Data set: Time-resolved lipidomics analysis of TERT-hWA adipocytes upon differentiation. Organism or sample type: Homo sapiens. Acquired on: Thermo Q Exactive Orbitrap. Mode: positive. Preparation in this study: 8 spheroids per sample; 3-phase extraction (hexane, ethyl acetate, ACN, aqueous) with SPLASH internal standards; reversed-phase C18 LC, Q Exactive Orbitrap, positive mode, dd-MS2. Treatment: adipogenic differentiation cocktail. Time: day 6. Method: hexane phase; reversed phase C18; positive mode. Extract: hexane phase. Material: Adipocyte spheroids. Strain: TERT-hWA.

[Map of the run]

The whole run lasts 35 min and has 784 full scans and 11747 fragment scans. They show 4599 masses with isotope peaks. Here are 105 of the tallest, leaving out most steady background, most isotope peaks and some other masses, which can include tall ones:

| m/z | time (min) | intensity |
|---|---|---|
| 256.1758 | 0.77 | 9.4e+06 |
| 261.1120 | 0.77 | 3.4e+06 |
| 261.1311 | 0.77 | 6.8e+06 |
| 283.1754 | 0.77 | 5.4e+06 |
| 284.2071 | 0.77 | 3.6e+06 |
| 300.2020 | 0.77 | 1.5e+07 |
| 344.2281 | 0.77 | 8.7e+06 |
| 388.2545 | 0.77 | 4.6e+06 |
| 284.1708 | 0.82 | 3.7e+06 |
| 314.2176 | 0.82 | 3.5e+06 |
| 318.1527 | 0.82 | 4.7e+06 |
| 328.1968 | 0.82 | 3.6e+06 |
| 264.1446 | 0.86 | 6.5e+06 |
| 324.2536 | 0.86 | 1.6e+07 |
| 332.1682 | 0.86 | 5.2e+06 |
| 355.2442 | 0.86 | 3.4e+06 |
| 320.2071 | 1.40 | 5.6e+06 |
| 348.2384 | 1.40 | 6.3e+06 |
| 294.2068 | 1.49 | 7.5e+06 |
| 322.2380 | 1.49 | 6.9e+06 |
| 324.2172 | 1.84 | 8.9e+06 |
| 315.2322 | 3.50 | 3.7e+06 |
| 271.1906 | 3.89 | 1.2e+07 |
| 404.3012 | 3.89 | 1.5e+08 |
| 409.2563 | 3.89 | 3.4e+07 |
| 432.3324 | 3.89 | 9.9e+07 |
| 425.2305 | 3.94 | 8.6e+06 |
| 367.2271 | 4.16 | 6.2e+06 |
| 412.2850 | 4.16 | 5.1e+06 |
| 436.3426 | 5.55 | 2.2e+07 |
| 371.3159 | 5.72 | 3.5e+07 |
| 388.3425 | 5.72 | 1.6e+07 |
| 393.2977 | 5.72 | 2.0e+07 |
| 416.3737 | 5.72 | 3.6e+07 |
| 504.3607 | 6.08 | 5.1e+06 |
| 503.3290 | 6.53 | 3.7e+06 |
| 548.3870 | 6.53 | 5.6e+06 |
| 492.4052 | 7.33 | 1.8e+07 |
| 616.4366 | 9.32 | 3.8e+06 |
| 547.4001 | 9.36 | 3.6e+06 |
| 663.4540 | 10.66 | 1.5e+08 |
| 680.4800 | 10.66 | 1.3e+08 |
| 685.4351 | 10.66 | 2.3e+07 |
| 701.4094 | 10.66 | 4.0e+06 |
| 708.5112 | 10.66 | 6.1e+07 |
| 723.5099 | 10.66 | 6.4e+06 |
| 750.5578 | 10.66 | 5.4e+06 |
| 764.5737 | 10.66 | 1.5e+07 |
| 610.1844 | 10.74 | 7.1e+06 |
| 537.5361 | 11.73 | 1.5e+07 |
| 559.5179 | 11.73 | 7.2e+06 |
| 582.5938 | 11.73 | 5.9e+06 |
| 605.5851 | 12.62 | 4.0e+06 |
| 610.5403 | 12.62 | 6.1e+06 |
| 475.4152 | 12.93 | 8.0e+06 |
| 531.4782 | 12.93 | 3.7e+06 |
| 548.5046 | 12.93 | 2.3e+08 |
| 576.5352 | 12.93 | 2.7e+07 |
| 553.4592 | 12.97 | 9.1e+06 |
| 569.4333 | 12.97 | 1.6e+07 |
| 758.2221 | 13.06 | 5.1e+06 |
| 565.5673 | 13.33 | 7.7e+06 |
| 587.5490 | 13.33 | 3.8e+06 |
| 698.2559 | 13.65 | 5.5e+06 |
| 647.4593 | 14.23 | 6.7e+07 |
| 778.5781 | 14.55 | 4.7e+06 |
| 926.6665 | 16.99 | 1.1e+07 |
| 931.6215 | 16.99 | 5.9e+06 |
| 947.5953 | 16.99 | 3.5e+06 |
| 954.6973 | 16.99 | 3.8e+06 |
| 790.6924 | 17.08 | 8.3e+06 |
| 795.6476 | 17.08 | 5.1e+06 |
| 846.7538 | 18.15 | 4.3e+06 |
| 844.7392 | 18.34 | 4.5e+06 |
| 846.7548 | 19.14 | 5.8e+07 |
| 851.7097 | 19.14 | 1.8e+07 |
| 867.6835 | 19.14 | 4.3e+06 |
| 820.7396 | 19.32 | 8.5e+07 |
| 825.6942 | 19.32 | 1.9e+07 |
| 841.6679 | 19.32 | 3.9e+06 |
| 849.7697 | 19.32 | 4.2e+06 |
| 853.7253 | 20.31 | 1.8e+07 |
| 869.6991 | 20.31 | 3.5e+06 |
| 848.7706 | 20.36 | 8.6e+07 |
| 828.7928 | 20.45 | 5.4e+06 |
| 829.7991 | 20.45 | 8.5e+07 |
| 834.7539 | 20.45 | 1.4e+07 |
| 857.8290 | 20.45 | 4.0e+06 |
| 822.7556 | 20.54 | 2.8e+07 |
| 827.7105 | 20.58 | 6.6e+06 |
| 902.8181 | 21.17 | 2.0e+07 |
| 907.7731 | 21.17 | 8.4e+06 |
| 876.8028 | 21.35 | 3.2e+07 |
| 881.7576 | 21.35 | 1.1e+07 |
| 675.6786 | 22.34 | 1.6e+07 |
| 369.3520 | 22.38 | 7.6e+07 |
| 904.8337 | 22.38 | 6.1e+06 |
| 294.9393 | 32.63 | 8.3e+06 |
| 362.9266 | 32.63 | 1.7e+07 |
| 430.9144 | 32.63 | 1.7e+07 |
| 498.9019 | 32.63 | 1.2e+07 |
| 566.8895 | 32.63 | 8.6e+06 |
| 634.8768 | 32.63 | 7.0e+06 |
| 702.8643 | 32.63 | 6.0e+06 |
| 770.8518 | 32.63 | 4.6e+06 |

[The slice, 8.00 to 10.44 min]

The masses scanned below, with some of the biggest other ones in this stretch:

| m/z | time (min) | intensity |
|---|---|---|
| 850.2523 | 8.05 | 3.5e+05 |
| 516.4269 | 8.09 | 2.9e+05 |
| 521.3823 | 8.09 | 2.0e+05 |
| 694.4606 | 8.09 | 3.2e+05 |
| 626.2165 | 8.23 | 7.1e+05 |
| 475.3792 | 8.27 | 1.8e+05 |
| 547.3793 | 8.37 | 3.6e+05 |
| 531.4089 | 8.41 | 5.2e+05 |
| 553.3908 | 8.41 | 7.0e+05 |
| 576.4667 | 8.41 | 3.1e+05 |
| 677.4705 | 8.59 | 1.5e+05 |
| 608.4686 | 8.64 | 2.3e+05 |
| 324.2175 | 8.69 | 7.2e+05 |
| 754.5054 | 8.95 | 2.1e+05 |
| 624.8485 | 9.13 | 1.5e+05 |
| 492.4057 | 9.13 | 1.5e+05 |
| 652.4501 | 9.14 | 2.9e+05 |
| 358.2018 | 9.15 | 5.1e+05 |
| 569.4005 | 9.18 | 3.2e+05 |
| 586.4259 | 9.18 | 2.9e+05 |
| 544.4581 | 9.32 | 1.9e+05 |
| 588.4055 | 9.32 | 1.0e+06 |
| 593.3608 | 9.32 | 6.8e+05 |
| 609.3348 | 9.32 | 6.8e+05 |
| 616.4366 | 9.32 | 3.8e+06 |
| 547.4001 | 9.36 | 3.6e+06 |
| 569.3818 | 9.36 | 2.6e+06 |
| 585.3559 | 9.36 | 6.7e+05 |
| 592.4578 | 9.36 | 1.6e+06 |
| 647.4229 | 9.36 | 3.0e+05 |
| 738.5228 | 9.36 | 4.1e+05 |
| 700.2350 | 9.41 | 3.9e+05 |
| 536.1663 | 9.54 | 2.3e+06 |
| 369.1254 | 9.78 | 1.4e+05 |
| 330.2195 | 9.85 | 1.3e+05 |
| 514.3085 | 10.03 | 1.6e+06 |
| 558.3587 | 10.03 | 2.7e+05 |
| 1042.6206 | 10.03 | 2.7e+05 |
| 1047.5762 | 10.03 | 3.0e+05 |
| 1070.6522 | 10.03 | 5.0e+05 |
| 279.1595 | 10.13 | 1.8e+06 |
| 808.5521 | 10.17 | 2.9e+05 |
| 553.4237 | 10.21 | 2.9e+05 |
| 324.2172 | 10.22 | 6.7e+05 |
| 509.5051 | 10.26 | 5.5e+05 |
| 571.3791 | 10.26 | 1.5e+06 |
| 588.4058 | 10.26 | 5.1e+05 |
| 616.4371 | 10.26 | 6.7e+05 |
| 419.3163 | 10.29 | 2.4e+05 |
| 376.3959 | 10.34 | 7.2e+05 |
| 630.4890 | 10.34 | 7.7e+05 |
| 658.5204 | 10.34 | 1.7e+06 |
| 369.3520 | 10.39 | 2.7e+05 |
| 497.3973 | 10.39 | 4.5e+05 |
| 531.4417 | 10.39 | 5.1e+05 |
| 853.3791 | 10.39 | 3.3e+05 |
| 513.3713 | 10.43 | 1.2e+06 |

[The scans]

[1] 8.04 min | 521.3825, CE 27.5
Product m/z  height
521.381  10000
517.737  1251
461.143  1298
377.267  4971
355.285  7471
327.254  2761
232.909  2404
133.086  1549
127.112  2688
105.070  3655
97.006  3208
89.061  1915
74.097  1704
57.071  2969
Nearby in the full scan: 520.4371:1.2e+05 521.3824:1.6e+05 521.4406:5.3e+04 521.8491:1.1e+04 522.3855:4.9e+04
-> Likely formula C29H54O6 ([M+Na]+, ion C29H54NaO6+).
Assigned peaks:
- 57.071: C4H9+
- 105.070: C8H9+
- 127.112: C8H15O+
- 327.254: C19H35O4+ (C10H19NaO2 lost)
- 355.285: C21H39O4+ (C8H15NaO2 lost)
- 377.267: C21H38NaO4+ (C8H16O2 lost)
- 521.381: C29H54NaO6+ precursor

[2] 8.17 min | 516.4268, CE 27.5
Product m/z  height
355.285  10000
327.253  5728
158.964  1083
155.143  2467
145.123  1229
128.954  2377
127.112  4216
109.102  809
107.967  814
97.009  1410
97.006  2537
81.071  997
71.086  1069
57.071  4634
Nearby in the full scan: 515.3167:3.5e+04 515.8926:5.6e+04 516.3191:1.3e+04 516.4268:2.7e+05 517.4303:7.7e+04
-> Comes out with scan 1, and the two masses fit one molecule, C29H54O6, as [M+Na]+ there and [M+NH4]+ here. The ion is then C29H58NO6+.
Assigned peaks:
- 57.071: C4H9+
- 71.086: C5H11+
- 81.071: C6H9+
- 109.102: C8H13+
- 127.112: C8H15O+
- 145.123: C8H17O2+
- 155.143: C10H19O+
- 327.253: C19H35O4+ (C10H23NO2 lost)
- 355.285: C21H39O4+ (C8H19NO2 lost)

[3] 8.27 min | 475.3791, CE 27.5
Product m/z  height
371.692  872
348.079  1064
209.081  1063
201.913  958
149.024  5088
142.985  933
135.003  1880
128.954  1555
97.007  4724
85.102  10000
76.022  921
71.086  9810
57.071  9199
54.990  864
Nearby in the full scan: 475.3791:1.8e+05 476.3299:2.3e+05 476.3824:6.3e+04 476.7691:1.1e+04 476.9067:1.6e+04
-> Tentative composition C30H51O4+. This ion alone may not settle the call.
Assigned peaks:
- 57.071: C4H9+
- 71.086: C5H11+
- 85.102: C6H13+
- 149.024: C8H5O3+
- 209.081: C11H13O4+

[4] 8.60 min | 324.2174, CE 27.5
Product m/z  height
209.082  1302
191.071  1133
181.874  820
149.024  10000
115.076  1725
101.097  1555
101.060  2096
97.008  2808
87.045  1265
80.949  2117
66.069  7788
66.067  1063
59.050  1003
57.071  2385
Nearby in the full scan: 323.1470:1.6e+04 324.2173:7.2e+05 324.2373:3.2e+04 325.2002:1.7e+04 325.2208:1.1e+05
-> Ion formula C18H30NO4+; adduct and structure open.
Assigned peaks:
- 57.071: C4H9+
- 59.050: C3H7O+
- 87.045: C4H7O2+
- 101.060: C5H9O2+
- 101.097: C6H13O+
- 115.076: C6H11O2+
- 149.024: C8H5O3+
- 209.082: C11H13O4+ (C7H17N lost)
Possible structures for C18H26O4 [M+NH4]+ (probability):
- 2-O-heptyl 1-O-propyl benzene-1,2-dicarboxylate, CCCCCCCOC(=O)c1ccccc1C(=O)OCCC, p=16%
- CCCOC(=O)c1ccccc1C(=O)OC(C(C)C)C(C)C, p=6%
- 4-O-heptyl 1-O-propyl benzene-1,4-dicarboxylate, CCCCCCCOC(=O)c1ccc(C(=O)OCCC)cc1, p=5%
- 3-O-heptyl 1-O-propyl benzene-1,3-dicarboxylate, CCCCCCCOC(=O)c1cccc(C(=O)OCCC)c1, p=3%
- other, p=70%

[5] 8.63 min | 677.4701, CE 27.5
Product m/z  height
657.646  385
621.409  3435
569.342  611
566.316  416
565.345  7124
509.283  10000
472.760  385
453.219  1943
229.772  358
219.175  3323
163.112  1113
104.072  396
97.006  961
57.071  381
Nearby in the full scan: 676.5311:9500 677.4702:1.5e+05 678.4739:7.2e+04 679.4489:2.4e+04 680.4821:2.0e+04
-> Likely formula C43H65O4P ([M+H]+, ion C43H66O4P+).
Assigned peaks:
- 97.006: CH6O3P+
- 163.112: C11H15O+
- 219.175: C15H23O+
- 509.283: C31H42O4P+ (C12H24 lost)
- 565.345: C35H50O4P+ (C8H16 lost)
- 621.409: C39H58O4P+ (C4H8 lost)

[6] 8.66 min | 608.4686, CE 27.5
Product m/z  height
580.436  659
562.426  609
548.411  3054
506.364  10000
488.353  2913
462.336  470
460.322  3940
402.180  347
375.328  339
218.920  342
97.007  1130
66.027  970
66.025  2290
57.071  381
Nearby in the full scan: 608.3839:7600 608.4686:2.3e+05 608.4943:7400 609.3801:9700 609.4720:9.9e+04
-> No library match. Tentative formulas, best first: C39H62NO4+, score 0.22.

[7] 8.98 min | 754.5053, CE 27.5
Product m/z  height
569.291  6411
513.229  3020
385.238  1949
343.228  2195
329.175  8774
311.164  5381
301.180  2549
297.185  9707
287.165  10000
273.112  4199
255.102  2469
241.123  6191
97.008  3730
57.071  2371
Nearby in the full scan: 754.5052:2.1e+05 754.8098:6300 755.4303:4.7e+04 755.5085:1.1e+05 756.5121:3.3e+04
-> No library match. No confident formula.

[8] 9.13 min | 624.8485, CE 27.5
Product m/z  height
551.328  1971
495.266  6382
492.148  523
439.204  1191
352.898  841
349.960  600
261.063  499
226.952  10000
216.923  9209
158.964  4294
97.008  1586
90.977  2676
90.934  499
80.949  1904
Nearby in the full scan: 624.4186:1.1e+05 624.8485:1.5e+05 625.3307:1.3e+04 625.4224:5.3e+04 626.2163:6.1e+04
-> Reads as inorganic or metal-containing ion.

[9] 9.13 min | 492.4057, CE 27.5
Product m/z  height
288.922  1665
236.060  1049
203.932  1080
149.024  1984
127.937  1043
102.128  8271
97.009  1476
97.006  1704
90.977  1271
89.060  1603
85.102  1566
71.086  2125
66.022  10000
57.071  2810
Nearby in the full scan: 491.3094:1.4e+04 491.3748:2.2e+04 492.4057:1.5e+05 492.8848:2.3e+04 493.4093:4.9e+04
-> Tentative composition C30H54NO4+. Some main peaks are unassigned, so the spectrum may be mixed.

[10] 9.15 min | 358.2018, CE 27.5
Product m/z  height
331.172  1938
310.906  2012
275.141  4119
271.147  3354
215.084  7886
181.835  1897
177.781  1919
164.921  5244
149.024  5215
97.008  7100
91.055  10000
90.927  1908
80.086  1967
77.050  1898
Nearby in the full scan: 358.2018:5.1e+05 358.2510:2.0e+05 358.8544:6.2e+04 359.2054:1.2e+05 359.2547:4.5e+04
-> Tentative composition C21H28NO4+. This scan alone may not settle the call. Some main peaks are unassigned, so the spectrum may be mixed.

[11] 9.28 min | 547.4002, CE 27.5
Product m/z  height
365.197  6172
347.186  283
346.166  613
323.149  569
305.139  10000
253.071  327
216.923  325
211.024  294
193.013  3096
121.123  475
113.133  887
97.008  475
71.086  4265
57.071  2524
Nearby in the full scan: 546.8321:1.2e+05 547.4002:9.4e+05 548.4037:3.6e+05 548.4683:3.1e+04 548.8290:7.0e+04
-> [M+H]+ of C33H54O6; probably Tris(2-ethylhexyl)trimellitate, CCCCC(CC)COC(=O)c1ccc(C(=O)OCC(CC)CCCC)c(C(=O)OCC(CC)CCCC)c1 or a near isomer.
Assigned peaks:
- 57.071: C4H9+
- 71.086: C5H11+
- 113.133: C8H17+
- 193.013: C9H5O5+
- 305.139: C17H21O5+
- 365.197: C20H29O6+ (C13H26 lost)
Possible structures for C33H54O6 [M+H]+ (probability):
- Tris(2-ethylhexyl)trimellitate, CCCCC(CC)COC(=O)c1ccc(C(=O)OCC(CC)CCCC)c(C(=O)OCC(CC)CCCC)c1, p=35%
- trioctyl benzene-1,2,4-tricarboxylate, CCCCCCCCOC(=O)c1ccc(C(=O)OCCCCCCCC)c(C(=O)OCCCCCCCC)c1, p=17%
- tris(6-methylheptyl) benzene-1,2,4-tricarboxylate, CC(C)CCCCCOC(=O)c1ccc(C(=O)OCCCCCC(C)C)c(C(=O)OCCCCCC(C)C)c1, p=12%
- tris(6-methylheptyl) benzene-1,3,5-tricarboxylate, CC(C)CCCCCOC(=O)c1cc(C(=O)OCCCCCC(C)C)cc(C(=O)OCCCCCC(C)C)c1, p=4%
- other, p=32%

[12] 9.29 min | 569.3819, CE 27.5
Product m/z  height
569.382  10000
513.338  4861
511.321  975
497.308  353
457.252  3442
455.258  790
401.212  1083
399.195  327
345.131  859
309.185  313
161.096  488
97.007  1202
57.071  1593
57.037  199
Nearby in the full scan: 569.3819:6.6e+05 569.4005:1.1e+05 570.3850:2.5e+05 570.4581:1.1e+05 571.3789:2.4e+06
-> Appears at about the same time as scan 11, and the two masses fit one molecule, C33H54O6, as [M+H]+ there and [M+Na]+ here. So this ion is probably C33H54NaO6+.

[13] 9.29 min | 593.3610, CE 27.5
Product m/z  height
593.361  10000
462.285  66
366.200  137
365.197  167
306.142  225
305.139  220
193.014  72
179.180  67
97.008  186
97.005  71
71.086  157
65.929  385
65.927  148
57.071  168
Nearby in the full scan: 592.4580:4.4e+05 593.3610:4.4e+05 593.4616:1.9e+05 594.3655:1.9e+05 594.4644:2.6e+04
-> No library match. No confident formula. Low-mass fragments fit 71.086 C5H11+.

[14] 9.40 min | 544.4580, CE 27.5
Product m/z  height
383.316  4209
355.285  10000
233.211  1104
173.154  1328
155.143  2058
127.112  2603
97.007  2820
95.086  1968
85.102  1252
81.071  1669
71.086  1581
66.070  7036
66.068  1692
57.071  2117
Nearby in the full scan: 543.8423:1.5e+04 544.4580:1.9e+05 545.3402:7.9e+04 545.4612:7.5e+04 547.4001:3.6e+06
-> Likely formula C31H58O6 ([M+NH4]+, ion C31H62NO6+).
Assigned peaks:
- 57.071: C4H9+
- 71.086: C5H11+
- 81.071: C6H9+
- 85.102: C6H13+
- 95.086: C7H11+
- 127.112: C8H15O+
- 155.143: C10H19O+
- 173.154: C10H21O2+
- 233.211: C13H29O3+
- 355.285: C21H39O4+ (C10H23NO2 lost)
- 383.316: C23H43O4+ (C8H19NO2 lost)

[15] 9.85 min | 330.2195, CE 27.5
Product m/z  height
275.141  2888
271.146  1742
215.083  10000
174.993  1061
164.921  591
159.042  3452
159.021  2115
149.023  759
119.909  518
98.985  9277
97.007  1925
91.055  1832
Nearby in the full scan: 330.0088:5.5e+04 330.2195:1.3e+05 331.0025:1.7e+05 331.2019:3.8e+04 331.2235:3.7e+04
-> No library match. No confident formula. Low-mass fragments fit 91.055 C7H7+. Often a marker: 91.055 (benzyl or tropylium); isomers are possible. The spectrum may be mixed.

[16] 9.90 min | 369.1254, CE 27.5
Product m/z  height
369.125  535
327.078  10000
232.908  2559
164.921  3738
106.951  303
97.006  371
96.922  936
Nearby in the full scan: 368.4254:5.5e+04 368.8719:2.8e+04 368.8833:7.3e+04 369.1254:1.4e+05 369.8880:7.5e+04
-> Likely formula C21H21O4P ([M+H]+, ion C21H22O4P+). Likely class: Organic phosphoric acids and derivatives.
Assigned peaks:
- 327.078: C18H16O4P+ (C3H6 lost)
- 369.125: C21H22O4P+ precursor
Possible structures for C21H21O4P [M+H]+ (probability):
- 2-Isopropylphenyl diphenyl phosphate, CC(C)c1ccccc1OP(=O)(Oc1ccccc1)Oc1ccccc1, p=24%
- diphenyl (4-propan-2-ylphenyl) phosphate, CC(C)c1ccc(OP(=O)(Oc2ccccc2)Oc2ccccc2)cc1, p=7%
- other, p=69%

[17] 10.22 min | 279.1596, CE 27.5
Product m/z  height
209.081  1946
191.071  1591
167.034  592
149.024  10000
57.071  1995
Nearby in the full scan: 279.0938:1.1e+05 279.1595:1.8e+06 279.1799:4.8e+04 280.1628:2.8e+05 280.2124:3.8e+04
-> Likely formula C16H22O4 ([M+H]+, ion C16H23O4+).
Assigned peaks:
- 57.071: C4H9+
- 149.024: C8H5O3+ (C8H18O lost)
- 167.034: C8H7O4+ (C8H16 lost)
- 191.071: C11H11O3+ (C5H12O lost)
- 209.081: C11H13O4+ (C5H10 lost)
Possible structures for C16H22O4 [M+H]+ (probability):
- 2-O-pentan-2-yl 1-O-propyl benzene-1,2-dicarboxylate, CCCOC(=O)c1ccccc1C(=O)OC(C)CCC, p=6%
- Dibutyl phthalate, CCCCOC(=O)c1ccccc1C(=O)OCCCC, p=4%
- Diisobutyl phthalate, CC(C)COC(=O)c1ccccc1C(=O)OCC(C)C, p=3%
- other, p=87%

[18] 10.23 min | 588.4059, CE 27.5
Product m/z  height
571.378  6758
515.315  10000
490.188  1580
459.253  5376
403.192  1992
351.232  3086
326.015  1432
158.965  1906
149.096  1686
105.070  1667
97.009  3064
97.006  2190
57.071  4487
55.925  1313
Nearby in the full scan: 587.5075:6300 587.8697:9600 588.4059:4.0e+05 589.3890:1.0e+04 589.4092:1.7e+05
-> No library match. No confident formula. Low-mass fragments fit 149.096 C10H13O+, 105.070 C8H9+.

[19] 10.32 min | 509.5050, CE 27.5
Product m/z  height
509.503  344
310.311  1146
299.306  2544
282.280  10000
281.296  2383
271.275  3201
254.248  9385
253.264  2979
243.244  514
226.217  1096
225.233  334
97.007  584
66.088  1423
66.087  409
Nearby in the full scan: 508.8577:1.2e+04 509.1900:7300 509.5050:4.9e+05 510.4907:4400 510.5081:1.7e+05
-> Likely formula C32H64N2O2 ([M+H]+, ion C32H65N2O2+). Likely class: Fatty Acyls.
Assigned peaks:
- 226.217: C14H28NO+
- 243.244: C14H31N2O+
- 253.264: C16H33N2+
- 254.248: C16H32NO+
- 271.275: C16H35N2O+
- 281.296: C18H37N2+
- 282.280: C18H36NO+
- 299.306: C18H39N2O+
- 310.311: C20H40NO+ (C12H25NO lost)
- 509.503: C32H65N2O2+ precursor
Possible structures for C32H64N2O2 [M+H]+ (probability):
- N-[2-(tetradecanoylamino)ethyl]hexadecanamide, CCCCCCCCCCCCCCCC(=O)NCCNC(=O)CCCCCCCCCCCCC, p=50%
- other, p=50%

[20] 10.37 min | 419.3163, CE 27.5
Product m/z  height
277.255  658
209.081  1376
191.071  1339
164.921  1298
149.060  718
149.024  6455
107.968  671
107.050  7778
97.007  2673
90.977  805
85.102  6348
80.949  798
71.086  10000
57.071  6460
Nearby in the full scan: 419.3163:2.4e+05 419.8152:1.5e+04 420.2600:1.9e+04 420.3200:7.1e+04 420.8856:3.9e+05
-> Likely formula C26H42O4 ([M+H]+, ion C26H43O4+).
Assigned peaks:
- 57.071: C4H9+
- 71.086: C5H11+
- 85.102: C6H13+
- 107.050: C7H7O+
- 149.024: C8H5O3+
- 149.060: C9H9O2+
- 191.071: C11H11O3+
- 209.081: C11H13O4+
- 277.255: C19H33O+ (C7H10O3 lost)

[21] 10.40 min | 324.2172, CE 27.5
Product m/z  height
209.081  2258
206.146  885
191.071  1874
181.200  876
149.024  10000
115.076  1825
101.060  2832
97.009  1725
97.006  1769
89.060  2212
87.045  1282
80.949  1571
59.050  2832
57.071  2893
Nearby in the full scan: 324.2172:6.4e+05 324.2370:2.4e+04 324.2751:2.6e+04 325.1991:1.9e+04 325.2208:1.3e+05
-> Ion formula C18H30NO4+; adduct and structure open.
Assigned peaks:
- 57.071: C4H9+
- 59.050: C3H7O+
- 87.045: C4H7O2+
- 101.060: C5H9O2+
- 115.076: C6H11O2+
- 149.024: C8H5O3+
- 209.081: C11H13O4+ (C7H17N lost)
Possible structures for C18H26O4 [M+NH4]+ (probability):
- 2-O-heptyl 1-O-propyl benzene-1,2-dicarboxylate, CCCCCCCOC(=O)c1ccccc1C(=O)OCCC, p=11%
- 4-O-heptyl 1-O-propyl benzene-1,4-dicarboxylate, CCCCCCCOC(=O)c1ccc(C(=O)OCCC)cc1, p=5%
- CCCOC(=O)c1ccccc1C(=O)OC(C(C)C)C(C)C, p=4%
- other, p=80%

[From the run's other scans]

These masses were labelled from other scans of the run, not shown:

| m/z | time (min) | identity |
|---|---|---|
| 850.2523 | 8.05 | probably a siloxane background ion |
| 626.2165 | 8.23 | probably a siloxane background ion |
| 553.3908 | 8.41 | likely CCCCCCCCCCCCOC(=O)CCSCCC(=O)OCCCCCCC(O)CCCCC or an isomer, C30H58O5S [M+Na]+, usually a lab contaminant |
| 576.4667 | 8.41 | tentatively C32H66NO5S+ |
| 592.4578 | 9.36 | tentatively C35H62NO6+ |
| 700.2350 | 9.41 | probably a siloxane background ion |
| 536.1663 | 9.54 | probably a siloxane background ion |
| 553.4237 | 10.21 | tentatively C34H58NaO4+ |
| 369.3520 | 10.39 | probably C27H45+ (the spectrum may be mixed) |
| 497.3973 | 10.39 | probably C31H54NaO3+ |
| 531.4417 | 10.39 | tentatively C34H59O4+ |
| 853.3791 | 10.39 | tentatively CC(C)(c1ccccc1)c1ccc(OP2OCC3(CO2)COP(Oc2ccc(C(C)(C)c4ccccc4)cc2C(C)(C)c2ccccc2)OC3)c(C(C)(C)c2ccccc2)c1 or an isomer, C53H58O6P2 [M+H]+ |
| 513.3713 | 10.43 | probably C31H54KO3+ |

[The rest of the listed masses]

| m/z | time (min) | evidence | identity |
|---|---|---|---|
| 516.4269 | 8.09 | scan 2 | probably C29H54O6 [M+NH4]+ |
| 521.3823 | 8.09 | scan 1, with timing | probably [M+Na]+ of the molecule that gives 516.4269 (C29H54O6) |
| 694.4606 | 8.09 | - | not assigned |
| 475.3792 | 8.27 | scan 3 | tentatively C30H51O4+ |
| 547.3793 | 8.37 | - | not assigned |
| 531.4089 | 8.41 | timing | probably [M+H]+ of the molecule that gives 553.3908 (likely CCCCCCCCCCCCOC(=O)CCSCCC(=O)OCCCCCCC(O)CCCCC or an isomer), usually a lab contaminant |
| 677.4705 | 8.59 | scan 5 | probably C43H65O4P [M+H]+ |
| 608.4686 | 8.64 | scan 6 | not assigned |
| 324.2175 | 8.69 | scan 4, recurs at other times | C18H30NO4+ (perhaps background, or a peak's tail) |
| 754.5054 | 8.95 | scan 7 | not assigned |
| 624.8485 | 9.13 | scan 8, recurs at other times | probably an inorganic or metal-containing ion (perhaps background, or a peak's tail) |
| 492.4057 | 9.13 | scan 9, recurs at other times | tentatively C30H54NO4+ (the spectrum may be mixed) (perhaps background, or a peak's tail) |
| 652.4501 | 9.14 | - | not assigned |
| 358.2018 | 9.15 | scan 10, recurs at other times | tentatively C21H28NO4+ (the spectrum may be mixed) (perhaps background, or a peak's tail) |
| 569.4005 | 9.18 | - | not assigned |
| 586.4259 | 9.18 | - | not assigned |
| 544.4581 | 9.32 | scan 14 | probably C31H58O6 [M+NH4]+ |
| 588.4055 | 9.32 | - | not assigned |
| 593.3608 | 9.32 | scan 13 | not assigned |
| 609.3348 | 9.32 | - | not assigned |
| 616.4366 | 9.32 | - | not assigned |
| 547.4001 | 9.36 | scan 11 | likely Tris(2-ethylhexyl)trimellitate or an isomer, C33H54O6 [M+H]+, usually a lab contaminant |
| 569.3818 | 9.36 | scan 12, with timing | probably [M+Na]+ of the molecule that gives 547.4001 (likely Tris(2-ethylhexyl)trimellitate or an isomer), usually a lab contaminant |
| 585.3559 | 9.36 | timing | probably [M+K]+ of the molecule that gives 547.4001 (likely Tris(2-ethylhexyl)trimellitate or an isomer), usually a lab contaminant |
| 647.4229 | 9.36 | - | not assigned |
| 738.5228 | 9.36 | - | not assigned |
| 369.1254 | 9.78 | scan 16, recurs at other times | probably C21H21O4P [M+H]+ (perhaps background, or a peak's tail) |
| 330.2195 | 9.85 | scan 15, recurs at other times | not assigned (perhaps background, or a peak's tail) |
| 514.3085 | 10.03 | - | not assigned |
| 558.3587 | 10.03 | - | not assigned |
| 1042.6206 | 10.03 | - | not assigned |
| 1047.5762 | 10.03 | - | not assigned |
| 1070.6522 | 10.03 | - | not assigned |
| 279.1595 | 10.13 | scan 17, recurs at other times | probably C16H22O4 [M+H]+ (perhaps background, or a peak's tail) |
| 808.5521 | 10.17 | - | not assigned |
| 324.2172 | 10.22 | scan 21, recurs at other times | C18H30NO4+ (perhaps background, or a peak's tail) |
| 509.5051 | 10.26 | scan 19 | probably C32H64N2O2 [M+H]+ |
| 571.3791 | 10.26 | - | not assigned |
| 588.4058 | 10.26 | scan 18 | not assigned |
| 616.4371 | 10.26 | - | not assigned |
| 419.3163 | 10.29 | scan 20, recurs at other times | probably C26H42O4 [M+H]+ (perhaps background, or a peak's tail) |
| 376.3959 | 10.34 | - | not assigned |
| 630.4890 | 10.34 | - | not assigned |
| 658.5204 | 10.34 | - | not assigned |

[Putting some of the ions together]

- At 8.09 min, 2 masses probably come from one molecule, C29H54O6: 516.4269 [M+NH4]+ and 521.3823 [M+Na]+.
- At 8.41 min, 2 masses probably come from one molecule, likely CCCCCCCCCCCCOC(=O)CCSCCC(=O)OCCCCCCC(O)CCCCC or an isomer (C30H58O5S), usually a lab contaminant: 553.3908 [M+Na]+ and 531.4089 [M+H]+.
- At 9.36 min, 3 masses probably come from one molecule, likely Tris(2-ethylhexyl)trimellitate or an isomer (C33H54O6), usually a lab contaminant: 547.4001 [M+H]+, 569.3818 [M+Na]+ and 585.3559 [M+K]+.